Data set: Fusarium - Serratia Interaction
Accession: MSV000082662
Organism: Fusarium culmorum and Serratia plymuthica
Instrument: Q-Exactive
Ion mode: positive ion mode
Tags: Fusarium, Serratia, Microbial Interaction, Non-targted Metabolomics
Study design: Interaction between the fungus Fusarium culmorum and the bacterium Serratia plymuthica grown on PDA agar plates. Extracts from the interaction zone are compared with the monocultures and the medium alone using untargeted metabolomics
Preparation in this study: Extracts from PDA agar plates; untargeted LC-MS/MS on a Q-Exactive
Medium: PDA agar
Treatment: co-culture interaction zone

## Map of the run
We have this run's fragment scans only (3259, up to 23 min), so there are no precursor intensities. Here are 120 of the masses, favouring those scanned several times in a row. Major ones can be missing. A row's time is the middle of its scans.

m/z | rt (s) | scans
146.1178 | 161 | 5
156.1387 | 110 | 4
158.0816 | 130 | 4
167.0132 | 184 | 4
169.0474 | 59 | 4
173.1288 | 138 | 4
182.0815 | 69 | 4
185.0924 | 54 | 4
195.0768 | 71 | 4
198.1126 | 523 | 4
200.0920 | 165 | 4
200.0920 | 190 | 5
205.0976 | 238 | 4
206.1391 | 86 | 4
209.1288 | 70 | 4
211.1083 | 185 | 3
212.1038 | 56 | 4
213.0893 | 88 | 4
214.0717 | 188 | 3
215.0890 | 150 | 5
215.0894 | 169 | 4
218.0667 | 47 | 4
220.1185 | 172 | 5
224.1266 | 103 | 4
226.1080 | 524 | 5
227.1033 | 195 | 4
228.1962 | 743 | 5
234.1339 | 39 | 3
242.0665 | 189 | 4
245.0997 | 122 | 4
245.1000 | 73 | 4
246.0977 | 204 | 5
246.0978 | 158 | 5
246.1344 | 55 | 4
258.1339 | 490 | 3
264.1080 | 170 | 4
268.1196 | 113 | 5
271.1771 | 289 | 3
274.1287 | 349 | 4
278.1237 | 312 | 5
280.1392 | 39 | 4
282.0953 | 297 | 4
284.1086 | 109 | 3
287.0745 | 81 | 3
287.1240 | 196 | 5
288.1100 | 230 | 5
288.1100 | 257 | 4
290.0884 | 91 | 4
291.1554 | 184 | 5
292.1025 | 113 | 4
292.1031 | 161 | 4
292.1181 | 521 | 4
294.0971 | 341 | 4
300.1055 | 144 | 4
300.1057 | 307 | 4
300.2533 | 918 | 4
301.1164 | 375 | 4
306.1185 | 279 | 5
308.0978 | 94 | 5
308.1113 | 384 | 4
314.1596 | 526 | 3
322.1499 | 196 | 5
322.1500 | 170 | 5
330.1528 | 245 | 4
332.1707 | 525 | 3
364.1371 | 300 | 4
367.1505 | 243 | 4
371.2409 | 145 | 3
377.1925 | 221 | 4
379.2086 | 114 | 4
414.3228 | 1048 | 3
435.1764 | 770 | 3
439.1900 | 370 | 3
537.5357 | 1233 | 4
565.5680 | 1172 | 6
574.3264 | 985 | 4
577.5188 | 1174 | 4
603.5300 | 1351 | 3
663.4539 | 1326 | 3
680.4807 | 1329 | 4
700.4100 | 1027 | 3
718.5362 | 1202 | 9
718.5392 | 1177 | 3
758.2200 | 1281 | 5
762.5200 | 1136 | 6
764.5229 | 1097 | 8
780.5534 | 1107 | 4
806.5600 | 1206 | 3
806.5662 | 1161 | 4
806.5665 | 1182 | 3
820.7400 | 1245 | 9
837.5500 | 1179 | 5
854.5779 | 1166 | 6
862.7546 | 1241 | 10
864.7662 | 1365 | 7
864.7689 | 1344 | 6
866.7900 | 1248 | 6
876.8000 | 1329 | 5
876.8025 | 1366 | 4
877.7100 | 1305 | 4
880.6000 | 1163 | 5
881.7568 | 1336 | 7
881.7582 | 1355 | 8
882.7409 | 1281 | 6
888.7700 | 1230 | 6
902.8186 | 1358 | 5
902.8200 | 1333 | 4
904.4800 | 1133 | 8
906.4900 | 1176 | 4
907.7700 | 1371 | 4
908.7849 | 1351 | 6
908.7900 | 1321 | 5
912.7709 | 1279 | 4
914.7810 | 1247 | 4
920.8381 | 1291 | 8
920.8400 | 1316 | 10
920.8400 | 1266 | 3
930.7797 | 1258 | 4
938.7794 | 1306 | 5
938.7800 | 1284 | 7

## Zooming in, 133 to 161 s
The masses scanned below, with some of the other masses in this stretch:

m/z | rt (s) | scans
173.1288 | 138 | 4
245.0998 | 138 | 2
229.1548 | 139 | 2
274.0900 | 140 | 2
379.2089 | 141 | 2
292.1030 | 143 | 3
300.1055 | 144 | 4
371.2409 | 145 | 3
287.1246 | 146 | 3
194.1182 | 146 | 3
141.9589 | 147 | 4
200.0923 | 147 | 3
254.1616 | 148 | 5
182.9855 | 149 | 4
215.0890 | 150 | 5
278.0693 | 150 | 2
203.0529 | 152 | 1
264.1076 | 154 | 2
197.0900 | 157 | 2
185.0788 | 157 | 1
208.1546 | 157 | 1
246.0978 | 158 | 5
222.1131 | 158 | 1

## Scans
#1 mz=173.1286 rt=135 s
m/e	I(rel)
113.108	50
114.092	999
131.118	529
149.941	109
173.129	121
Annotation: Likely N-(4-acetamidobutyl)acetamide, CC(=O)NCCCCNC(C)=O (C8H16N2O2, [M+H]+). Estimated probability 0.76. Class: Carboxylic acids and derivatives.
Possible structures for C8H16N2O2 [M+H]+ (probability):
0.76 N-(4-acetamidobutyl)acetamide, CC(=O)NCCCCNC(C)=O
0.24 other
Peak formulas, by exact mass:
m/z 113.108 C6H13N2+ (C2H4O2 lost)
m/z 114.092 C6H12NO+ from *CCCCNC(C)=O
m/z 131.118 C6H15N2O+ (C2H2O lost)
m/z 173.129 C8H17N2O2+ (precursor)

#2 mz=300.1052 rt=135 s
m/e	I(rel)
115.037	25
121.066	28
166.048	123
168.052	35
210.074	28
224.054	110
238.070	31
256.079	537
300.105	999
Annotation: Likely formula C11H19NO7 ([M+Na]+, ion C11H19NNaO7+). Estimated probability 0.76.
Peak formulas, by exact mass:
m/z 115.037 C3H8NaO3+
m/z 121.066 C8H9O+
m/z 166.048 C6H9NNaO3+
m/z 210.074 C8H13NNaO4+ (C3H6O3 lost)
m/z 224.054 C8H11NNaO5+ (C3H8O2 lost)
m/z 238.070 C9H13NNaO5+ (C2H6O2 lost)
m/z 256.079 C9H15NNaO6+ (C2H4O lost)
m/z 300.105 C11H19NNaO7+ (precursor)

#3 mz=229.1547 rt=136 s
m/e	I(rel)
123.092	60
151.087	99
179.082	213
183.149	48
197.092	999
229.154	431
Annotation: Ion formula probably C11H21N2O3+.

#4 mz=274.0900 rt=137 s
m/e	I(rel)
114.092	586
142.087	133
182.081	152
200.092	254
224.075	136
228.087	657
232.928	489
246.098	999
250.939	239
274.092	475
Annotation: Ion formula probably C11H16NO7+. Estimated probability 0.73.
Peak formulas, by exact mass:
m/z 114.092 C6H12NO+
m/z 142.087 C7H12NO2+
m/z 182.081 C9H12NO3+ (C2H4O4 lost)
m/z 200.092 C9H14NO4+ (C2H2O3 lost)
m/z 228.087 C10H14NO5+ (CH2O2 lost)
m/z 246.098 C10H16NO6+ (CO lost)
m/z 274.092 C11H16NO7+ (precursor)

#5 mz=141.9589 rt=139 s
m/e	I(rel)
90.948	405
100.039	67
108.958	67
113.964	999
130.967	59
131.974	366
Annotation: Reads as inorganic or metal-containing ion. Estimated probability 0.80.

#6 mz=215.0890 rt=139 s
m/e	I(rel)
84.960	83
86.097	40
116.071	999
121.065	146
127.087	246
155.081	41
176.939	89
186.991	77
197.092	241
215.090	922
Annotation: Ion formula probably C8H16NaO5+. The call may need more than this one scan. Some main peaks are unassigned, so the spectrum may be mixed.

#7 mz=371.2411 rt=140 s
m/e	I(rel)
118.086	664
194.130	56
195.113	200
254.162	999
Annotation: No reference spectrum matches. No formula scored well. By mass alone: 118.086 C5H12NO2+.

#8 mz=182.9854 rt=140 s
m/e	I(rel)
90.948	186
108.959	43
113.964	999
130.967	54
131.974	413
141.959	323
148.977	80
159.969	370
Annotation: Reads as inorganic or metal-containing ion. Estimated probability 0.80.

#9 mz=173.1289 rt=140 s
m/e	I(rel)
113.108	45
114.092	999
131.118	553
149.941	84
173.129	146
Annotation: Likely N-(4-acetamidobutyl)acetamide, CC(=O)NCCCCNC(C)=O (C8H16N2O2, [M+H]+). Estimated probability 0.76. Class: Carboxylic acids and derivatives.
Possible structures for C8H16N2O2 [M+H]+ (probability):
0.76 N-(4-acetamidobutyl)acetamide, CC(=O)NCCCCNC(C)=O
0.24 other
Peak formulas, by exact mass:
m/z 113.108 C6H13N2+ (C2H4O2 lost)
m/z 114.092 C6H12NO+ from *CCCCNC(C)=O
m/z 131.118 C6H15N2O+ (C2H2O lost)
m/z 173.129 C8H17N2O2+ (precursor)

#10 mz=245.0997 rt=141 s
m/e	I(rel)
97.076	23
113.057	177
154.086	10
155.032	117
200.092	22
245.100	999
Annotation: Likely formula C9H18O6 ([M+Na]+, ion C9H18NaO6+). Estimated probability 0.95.
Peak formulas, by exact mass:
m/z 113.057 C4H10NaO2+
m/z 155.032 C5H8NaO4+ (C4H10O2 lost)
m/z 245.100 C9H18NaO6+ (precursor)

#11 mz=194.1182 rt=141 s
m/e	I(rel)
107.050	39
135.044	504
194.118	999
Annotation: Ion formula C11H16NO2+; adduct and structure open. Estimated probability 0.99.
Peak formulas, by exact mass:
m/z 107.050 C7H7O+ (C4H9NO lost)
m/z 135.044 C8H7O2+ (C3H9N lost)
m/z 194.118 C11H16NO2+ (precursor)

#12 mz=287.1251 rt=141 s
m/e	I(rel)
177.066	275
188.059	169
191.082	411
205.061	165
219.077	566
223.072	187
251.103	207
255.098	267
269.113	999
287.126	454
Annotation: Likely formula C12H18N2O6 ([M+H]+, ion C12H19N2O6+). Estimated probability 0.98.
Peak formulas, by exact mass:
m/z 177.066 C9H9N2O2+
m/z 188.059 C10H8N2O2+•
m/z 191.082 C10H11N2O2+
m/z 205.061 C10H9N2O3+
m/z 219.077 C11H11N2O3+
m/z 223.072 C10H11N2O4+
m/z 251.103 C12H15N2O4+ (2 H2O lost)
m/z 255.098 C11H15N2O5+ (CH4O lost)
m/z 269.113 C12H17N2O5+ (H2O lost)
m/z 287.126 C12H19N2O6+ (precursor)

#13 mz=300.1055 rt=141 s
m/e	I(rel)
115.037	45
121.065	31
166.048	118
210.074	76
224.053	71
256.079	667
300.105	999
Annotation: Likely formula C11H19NO7 ([M+Na]+, ion C11H19NNaO7+). Estimated probability 0.76.
Peak formulas, by exact mass:
m/z 115.037 C3H8NaO3+
m/z 121.065 C8H9O+
m/z 166.048 C6H9NNaO3+
m/z 210.074 C8H13NNaO4+ (C3H6O3 lost)
m/z 224.053 C8H11NNaO5+ (C3H8O2 lost)
m/z 256.079 C9H15NNaO6+ (C2H4O lost)
m/z 300.105 C11H19NNaO7+ (precursor)

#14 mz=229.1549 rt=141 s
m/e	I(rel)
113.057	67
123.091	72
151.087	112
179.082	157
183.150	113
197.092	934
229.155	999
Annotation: Ion formula probably C11H21N2O3+.

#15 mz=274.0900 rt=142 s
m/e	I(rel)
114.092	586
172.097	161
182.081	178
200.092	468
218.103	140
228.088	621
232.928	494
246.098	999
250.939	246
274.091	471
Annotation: Ion formula probably C11H16NO7+. Estimated probability 0.73.
Peak formulas, by exact mass:
m/z 114.092 C6H12NO+
m/z 172.097 C8H14NO3+
m/z 182.081 C9H12NO3+ (C2H4O4 lost)
m/z 200.092 C9H14NO4+ (C2H2O3 lost)
m/z 218.103 C9H16NO5+ (C2O2 lost)
m/z 228.088 C10H14NO5+ (CH2O2 lost)
m/z 246.098 C10H16NO6+ (CO lost)
m/z 274.091 C11H16NO7+ (precursor)

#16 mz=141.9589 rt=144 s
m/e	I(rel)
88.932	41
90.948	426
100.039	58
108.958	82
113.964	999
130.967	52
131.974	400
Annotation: Reads as inorganic or metal-containing ion. Estimated probability 0.80.

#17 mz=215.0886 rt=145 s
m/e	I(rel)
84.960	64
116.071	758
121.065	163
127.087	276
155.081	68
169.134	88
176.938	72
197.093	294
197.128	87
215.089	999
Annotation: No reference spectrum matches. No formula scored well.

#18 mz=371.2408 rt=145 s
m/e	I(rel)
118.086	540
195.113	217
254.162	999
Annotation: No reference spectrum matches. No formula scored well. By mass alone: 118.086 C5H12NO2+.

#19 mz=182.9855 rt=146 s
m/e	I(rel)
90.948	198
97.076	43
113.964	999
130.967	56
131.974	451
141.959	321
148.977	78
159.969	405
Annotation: Reads as inorganic or metal-containing ion. Estimated probability 0.80.

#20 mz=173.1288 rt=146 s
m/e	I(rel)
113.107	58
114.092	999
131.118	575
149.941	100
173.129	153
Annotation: Likely N-(4-acetamidobutyl)acetamide, CC(=O)NCCCCNC(C)=O (C8H16N2O2, [M+H]+). Estimated probability 0.76. Class: Carboxylic acids and derivatives.
Possible structures for C8H16N2O2 [M+H]+ (probability):
0.76 N-(4-acetamidobutyl)acetamide, CC(=O)NCCCCNC(C)=O
0.24 other
Peak formulas, by exact mass:
m/z 113.107 C6H13N2+ (C2H4O2 lost)
m/z 114.092 C6H12NO+ from *CCCCNC(C)=O
m/z 131.118 C6H15N2O+ (C2H2O lost)
m/z 173.129 C8H17N2O2+ (precursor)

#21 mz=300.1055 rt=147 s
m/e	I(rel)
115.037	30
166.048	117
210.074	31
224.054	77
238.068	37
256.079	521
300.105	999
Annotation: Likely formula C11H19NO7 ([M+Na]+, ion C11H19NNaO7+). Estimated probability 0.75.
Peak formulas, by exact mass:
m/z 115.037 C3H8NaO3+
m/z 166.048 C6H9NNaO3+
m/z 210.074 C8H13NNaO4+ (C3H6O3 lost)
m/z 224.054 C8H11NNaO5+ (C3H8O2 lost)
m/z 238.068 C9H13NNaO5+ (C2H6O2 lost)
m/z 256.079 C9H15NNaO6+ (C2H4O lost)
m/z 300.105 C11H19NNaO7+ (precursor)

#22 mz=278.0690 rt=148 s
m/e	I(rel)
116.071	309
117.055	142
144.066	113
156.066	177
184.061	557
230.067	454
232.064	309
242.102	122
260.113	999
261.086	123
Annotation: Ion formula probably C10H16NO6S+. Estimated probability 0.65.
Peak formulas, by exact mass:
m/z 116.071 C5H10NO2+
m/z 117.055 C5H9O3+
m/z 144.066 C6H10NO3+
m/z 156.066 C7H10NO3+
m/z 184.061 C8H10NO4+ (C2H6O2S lost)
m/z 230.067 C9H12NO6+ (CH4S lost)
m/z 232.064 C9H14NO4S+ (CH2O2 lost)

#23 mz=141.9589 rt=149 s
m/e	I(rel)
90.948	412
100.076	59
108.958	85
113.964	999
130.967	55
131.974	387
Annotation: Reads as inorganic or metal-containing ion. Estimated probability 0.80.

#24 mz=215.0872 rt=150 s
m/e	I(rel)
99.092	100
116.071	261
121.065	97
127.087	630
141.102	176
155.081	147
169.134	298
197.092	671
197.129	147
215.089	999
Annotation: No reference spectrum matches. No formula scored well.

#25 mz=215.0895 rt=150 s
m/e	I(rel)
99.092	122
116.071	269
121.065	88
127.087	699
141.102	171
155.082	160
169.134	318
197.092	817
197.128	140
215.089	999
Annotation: Ion formula probably C8H16NaO5+. Another ion of the same compound would help confirm this. Some main peaks are unassigned, so the spectrum may be mixed.

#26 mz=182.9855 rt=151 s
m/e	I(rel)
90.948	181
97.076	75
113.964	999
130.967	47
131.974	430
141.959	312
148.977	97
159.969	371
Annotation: Reads as inorganic or metal-containing ion. Estimated probability 0.80.

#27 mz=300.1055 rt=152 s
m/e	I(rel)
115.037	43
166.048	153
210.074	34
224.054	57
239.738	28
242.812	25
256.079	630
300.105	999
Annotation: Likely formula C11H19NO7 ([M+Na]+, ion C11H19NNaO7+). Estimated probability 0.76.
Peak formulas, by exact mass:
m/z 115.037 C3H8NaO3+
m/z 166.048 C6H9NNaO3+
m/z 210.074 C8H13NNaO4+ (C3H6O3 lost)
m/z 256.079 C9H15NNaO6+ (C2H4O lost)
m/z 300.105 C11H19NNaO7+ (precursor)

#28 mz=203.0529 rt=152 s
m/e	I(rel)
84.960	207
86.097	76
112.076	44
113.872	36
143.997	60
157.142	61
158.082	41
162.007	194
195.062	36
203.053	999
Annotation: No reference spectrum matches. No formula scored well.

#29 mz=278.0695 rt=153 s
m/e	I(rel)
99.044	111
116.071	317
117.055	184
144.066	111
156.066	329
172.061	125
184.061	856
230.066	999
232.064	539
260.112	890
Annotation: Ion formula probably C10H16NO6S+. Estimated probability 0.65.
Peak formulas, by exact mass:
m/z 99.044 C5H7O2+
m/z 116.071 C5H10NO2+
m/z 117.055 C5H9O3+
m/z 144.066 C6H10NO3+
m/z 156.066 C7H10NO3+
m/z 172.061 C7H10NO4+
m/z 184.061 C8H10NO4+ (C2H6O2S lost)
m/z 230.066 C9H12NO6+ (CH4S lost)
m/z 232.064 C9H14NO4S+ (CH2O2 lost)

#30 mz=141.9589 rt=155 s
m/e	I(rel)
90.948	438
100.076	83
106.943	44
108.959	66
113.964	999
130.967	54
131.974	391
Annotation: Reads as inorganic or metal-containing ion. Estimated probability 0.80.

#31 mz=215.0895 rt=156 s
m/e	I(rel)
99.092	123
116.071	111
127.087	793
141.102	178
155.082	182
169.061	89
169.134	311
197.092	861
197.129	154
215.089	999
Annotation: Ion formula probably C8H16NaO5+. Another ion of the same compound would help confirm this. Some main peaks are unassigned, so the spectrum may be mixed.

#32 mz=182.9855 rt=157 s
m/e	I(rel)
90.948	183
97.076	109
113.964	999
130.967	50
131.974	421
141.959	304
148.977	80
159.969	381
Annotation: Reads as inorganic or metal-containing ion. Estimated probability 0.80.

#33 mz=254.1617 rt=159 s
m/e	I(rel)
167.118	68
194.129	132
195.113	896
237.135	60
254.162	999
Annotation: Tentatively Verpacamide A, NC(N)=NCCCC1NC(=O)C2CCCN2C1=O or a related isomer (C11H19N5O2, [M+H]+). Estimated probability 0.60.
Peak formulas, by exact mass:
m/z 167.118 C9H15N2O+ (C2H5N3O lost)
m/z 194.129 C10H16N3O+ (CH4N2O lost)
m/z 195.113 C10H15N2O2+ (CH5N3 lost)
m/z 237.135 C11H17N4O2+ (NH3 lost)
m/z 254.162 C11H20N5O2+ (precursor)

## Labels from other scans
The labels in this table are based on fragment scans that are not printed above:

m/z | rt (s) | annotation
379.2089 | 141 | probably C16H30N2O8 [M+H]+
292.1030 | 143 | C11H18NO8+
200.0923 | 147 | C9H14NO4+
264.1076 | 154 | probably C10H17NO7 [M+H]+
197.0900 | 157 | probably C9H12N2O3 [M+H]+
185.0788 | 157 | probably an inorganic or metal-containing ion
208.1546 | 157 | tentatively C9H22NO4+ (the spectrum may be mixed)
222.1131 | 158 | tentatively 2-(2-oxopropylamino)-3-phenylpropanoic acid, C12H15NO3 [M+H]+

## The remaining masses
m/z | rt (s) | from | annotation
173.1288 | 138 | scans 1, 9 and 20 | likely N-(4-acetamidobutyl)acetamide, C8H16N2O2 [M+H]+
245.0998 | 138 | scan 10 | probably C9H18O6 [M+Na]+
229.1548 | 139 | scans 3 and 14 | tentatively C11H21N2O3+
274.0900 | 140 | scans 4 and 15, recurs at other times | tentatively C11H16NO7+ (perhaps background, or a peak's tail)
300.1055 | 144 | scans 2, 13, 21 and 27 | probably C11H19NO7 [M+Na]+
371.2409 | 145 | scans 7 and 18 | unknown
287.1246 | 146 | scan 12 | probably C12H18N2O6 [M+H]+
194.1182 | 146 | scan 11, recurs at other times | C11H16NO2+ (perhaps background, or a peak's tail)
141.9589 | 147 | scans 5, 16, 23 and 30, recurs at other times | probably an inorganic or metal-containing ion (perhaps background, or a peak's tail)
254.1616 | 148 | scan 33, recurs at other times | tentatively Verpacamide A or an isomer, C11H19N5O2 [M+H]+ (perhaps background, or a peak's tail)
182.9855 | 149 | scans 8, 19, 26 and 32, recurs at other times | probably an inorganic or metal-containing ion (perhaps background, or a peak's tail)
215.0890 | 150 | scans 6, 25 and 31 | tentatively C8H16NaO5+ (the spectrum may be mixed)
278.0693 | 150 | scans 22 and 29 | tentatively C10H16NO6S+
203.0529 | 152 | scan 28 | unknown
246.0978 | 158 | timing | probably [M+H-H2O]+ of the molecule that gives 264.1076 (C10H17NO7)

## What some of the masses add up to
- At 154 s, 2 masses probably come from one molecule, C10H17NO7: 264.1076 [M+H]+ and 246.0978 [M+H-H2O]+.